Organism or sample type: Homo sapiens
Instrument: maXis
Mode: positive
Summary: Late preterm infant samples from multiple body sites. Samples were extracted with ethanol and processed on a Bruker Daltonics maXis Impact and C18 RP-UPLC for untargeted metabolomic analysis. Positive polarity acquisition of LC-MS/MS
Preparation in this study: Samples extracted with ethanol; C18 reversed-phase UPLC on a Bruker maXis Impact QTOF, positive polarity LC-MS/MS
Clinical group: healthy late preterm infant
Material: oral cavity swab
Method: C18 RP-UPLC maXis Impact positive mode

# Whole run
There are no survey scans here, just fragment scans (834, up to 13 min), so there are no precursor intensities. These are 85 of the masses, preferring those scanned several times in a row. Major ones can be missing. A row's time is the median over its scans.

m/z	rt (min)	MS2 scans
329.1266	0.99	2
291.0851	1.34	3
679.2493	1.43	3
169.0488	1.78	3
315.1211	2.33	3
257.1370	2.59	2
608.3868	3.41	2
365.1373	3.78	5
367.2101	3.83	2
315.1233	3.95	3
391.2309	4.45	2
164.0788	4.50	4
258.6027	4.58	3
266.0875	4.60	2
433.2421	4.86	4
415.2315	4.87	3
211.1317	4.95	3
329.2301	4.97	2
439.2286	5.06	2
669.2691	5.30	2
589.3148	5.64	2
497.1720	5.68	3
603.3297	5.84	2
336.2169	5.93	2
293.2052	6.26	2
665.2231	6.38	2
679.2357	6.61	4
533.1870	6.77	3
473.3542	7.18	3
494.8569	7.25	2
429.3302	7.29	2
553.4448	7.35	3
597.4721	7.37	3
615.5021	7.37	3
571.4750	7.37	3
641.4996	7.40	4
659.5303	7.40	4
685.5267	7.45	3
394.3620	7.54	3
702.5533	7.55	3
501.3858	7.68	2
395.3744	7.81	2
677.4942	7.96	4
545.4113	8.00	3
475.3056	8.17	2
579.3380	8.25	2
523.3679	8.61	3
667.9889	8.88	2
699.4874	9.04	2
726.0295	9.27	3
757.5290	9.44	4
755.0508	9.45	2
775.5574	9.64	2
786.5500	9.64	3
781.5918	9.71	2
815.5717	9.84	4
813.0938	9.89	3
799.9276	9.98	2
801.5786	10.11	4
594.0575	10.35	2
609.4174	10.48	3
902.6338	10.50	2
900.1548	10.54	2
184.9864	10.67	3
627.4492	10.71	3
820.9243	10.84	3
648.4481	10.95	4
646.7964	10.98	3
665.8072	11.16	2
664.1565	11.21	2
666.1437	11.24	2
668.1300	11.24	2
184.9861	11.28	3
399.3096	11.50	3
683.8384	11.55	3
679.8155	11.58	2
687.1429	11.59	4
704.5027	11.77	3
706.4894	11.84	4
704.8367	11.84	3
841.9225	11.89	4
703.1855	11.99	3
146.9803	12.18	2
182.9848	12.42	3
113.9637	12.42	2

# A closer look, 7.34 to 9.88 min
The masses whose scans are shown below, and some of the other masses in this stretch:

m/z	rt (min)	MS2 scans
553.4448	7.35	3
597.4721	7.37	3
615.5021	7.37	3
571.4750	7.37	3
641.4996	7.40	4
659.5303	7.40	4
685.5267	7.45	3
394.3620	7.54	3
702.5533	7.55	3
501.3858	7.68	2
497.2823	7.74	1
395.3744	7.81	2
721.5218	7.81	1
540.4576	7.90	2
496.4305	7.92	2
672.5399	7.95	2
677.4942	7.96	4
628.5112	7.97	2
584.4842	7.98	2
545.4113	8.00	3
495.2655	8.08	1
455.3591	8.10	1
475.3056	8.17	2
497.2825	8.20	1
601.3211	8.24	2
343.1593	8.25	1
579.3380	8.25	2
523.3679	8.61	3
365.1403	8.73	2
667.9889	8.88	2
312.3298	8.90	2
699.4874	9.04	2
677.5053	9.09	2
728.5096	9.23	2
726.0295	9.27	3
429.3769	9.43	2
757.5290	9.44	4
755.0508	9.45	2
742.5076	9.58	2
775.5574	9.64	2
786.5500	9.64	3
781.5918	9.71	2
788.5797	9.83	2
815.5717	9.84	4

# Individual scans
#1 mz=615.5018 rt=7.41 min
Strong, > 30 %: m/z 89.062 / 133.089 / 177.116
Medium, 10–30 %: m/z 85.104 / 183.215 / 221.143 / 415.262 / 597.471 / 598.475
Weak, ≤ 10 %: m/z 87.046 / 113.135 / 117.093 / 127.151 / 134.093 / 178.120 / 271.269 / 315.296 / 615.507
Ion formula probably C37H68NaO5+. The call may need more than this one scan. Much of the strong signal is not assigned to this ion.

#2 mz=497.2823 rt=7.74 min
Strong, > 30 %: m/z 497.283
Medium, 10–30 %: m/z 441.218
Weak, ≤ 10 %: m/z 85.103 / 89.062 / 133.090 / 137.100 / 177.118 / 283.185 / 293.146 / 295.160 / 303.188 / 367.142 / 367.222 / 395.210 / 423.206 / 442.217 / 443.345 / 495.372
Losses from the precursor: C4H8 to 441.218. By mass alone: 85.103 C6H13+. No confident formula. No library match.

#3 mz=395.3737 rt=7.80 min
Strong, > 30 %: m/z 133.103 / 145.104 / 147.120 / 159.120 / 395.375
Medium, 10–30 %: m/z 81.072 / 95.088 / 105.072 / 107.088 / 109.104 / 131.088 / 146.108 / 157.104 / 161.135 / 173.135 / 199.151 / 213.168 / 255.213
No confident formula. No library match.

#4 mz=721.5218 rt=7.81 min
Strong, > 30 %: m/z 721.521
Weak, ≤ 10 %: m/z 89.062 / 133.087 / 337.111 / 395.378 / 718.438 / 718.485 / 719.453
Ion formula probably C40H74NaO9+. This ion alone may not settle the call.

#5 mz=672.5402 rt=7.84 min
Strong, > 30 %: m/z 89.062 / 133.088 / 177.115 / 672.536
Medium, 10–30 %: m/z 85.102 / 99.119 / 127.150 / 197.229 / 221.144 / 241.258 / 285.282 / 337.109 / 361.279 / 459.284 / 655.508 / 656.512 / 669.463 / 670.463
Losses from the precursor: NH3 to 655.508. By mass alone: 99.119 C7H15+, 85.102 C6H13+. No confident formula. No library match.

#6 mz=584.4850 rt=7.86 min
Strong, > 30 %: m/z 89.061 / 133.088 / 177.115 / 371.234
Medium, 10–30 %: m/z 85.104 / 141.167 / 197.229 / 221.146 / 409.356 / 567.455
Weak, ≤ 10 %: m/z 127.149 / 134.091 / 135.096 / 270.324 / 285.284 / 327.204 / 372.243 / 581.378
Losses from the precursor: NH3 to 567.455. By mass alone: 127.149 C9H19+, 89.061 C4H9O2+. Commonly read as 89.061 (polyethylene glycol unit), though other structures fit. No confident formula. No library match.

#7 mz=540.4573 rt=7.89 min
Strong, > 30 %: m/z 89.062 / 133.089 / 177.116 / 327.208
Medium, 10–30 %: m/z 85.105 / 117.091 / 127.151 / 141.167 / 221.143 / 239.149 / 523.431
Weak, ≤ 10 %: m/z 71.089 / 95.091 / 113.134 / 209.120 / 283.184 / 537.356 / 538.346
Ion formula probably C32H62NO5+. This scan alone may not settle the call. Confidence 0.68.
Peaks:
523.431 = C32H59O5+ (loss of NH3)
117.091 = C6H13O2+
113.134 = C8H17+

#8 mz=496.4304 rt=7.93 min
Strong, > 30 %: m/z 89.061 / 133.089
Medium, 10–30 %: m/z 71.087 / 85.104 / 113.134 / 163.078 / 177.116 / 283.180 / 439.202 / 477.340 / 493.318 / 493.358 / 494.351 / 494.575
By mass alone: 113.134 C8H17+, 89.061 C4H9O2+, 71.087 C5H11+. Commonly read as 89.061 (polyethylene glycol unit), though other structures fit. No confident formula. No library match.

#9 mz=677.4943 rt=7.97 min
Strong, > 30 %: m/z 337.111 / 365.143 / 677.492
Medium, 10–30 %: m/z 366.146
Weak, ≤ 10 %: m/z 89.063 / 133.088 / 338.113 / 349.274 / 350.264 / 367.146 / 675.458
Ion formula probably C38H70NaO8+. This ion alone may not settle the call. Much of the strong signal is not assigned to this ion.

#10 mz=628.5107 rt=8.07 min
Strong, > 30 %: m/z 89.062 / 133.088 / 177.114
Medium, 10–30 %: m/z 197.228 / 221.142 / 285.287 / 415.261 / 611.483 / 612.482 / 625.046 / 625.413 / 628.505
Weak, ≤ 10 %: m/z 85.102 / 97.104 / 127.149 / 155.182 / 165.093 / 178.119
Losses from the precursor: NH3 to 611.483. By mass alone: 127.149 C9H19+, 85.102 C6H13+. No confident formula. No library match.

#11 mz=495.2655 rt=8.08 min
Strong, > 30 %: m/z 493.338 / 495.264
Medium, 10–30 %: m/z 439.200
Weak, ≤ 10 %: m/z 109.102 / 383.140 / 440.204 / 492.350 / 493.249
Ion formula probably C30H40O4P+. This scan alone may not settle the call.

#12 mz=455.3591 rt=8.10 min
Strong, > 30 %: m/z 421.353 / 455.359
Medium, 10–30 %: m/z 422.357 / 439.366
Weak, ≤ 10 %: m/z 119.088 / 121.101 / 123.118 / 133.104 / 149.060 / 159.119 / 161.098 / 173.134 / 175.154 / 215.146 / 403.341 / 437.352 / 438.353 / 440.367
By mass alone: 123.118 C9H15+. No confident formula. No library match.

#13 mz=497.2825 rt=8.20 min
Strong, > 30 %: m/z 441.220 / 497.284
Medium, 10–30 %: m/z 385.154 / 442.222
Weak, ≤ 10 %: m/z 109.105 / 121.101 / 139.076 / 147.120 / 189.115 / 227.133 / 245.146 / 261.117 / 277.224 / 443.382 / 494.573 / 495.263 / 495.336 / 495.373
The ion is C28H43NaO4P+. This ion alone may not settle the call.

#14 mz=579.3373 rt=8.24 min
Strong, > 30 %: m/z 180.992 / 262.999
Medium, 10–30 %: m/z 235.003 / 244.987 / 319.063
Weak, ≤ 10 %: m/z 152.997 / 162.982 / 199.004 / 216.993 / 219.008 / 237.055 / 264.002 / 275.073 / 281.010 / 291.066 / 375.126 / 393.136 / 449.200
Ion formula probably C28H52O10P+. This scan alone may not settle the call.

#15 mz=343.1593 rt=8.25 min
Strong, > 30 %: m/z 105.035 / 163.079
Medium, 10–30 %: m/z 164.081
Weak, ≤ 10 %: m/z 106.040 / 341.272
Tentative formulas, best first: C18H23N4OS+ 0.32. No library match.

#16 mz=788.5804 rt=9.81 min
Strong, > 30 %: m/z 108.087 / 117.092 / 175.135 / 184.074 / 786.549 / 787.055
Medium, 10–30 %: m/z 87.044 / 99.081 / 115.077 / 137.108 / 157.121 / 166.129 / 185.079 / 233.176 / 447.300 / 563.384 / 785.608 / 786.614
By mass alone: 137.108 C8H13N2+, 115.077 C6H11O2+, 87.044 C4H7O2+. No confident formula. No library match.

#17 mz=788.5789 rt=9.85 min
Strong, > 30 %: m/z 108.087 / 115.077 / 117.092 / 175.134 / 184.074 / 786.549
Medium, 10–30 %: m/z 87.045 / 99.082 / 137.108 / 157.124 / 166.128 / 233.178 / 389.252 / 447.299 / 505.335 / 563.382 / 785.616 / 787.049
By mass alone: 99.082 C6H11O+, 87.045 C4H7O2+. No confident formula. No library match.

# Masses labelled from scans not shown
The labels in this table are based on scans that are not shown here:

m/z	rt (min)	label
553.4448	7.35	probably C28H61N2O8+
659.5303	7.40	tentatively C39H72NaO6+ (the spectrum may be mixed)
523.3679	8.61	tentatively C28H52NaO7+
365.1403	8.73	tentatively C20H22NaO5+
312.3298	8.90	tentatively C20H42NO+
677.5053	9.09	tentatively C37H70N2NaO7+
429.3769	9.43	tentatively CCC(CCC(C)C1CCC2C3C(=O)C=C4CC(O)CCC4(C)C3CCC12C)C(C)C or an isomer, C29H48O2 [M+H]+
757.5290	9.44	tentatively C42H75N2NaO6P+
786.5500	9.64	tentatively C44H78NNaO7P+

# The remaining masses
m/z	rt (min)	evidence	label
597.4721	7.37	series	probably a PEG-type polymer or detergent, in a series with steps of C2H4O
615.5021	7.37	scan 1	tentatively C37H68NaO5+ (the spectrum may be mixed)
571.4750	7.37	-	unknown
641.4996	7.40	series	probably a PEG-type polymer or detergent, in a series with steps of C2H4O
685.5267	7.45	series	probably a PEG-type polymer or detergent, in a series with steps of C2H4O
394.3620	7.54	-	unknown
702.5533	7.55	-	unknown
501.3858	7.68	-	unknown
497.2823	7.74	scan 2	unknown
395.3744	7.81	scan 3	unknown
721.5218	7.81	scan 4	tentatively C40H74NaO9+
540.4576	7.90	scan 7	tentatively C32H62NO5+, in a PEG-type series, so probably a contaminant
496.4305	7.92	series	probably a PEG-type polymer or detergent, in a series with steps of C2H4O
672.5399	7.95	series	probably a PEG-type polymer or detergent, in a series with steps of C2H4O
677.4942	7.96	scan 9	tentatively C38H70NaO8+ (the spectrum may be mixed)
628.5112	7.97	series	probably a PEG-type polymer or detergent, in a series with steps of C2H4O
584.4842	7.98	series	probably a PEG-type polymer or detergent, in a series with steps of C2H4O
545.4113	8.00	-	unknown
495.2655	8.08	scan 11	tentatively C30H40O4P+
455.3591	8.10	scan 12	unknown
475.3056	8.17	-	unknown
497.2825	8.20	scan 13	probably C28H43NaO4P+
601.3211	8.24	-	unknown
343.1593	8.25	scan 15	unknown
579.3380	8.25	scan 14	tentatively C28H52O10P+
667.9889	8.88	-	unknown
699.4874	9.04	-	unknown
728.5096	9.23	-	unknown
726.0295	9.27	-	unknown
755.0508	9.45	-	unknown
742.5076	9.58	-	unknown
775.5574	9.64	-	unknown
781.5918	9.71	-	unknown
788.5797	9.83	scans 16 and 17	unknown
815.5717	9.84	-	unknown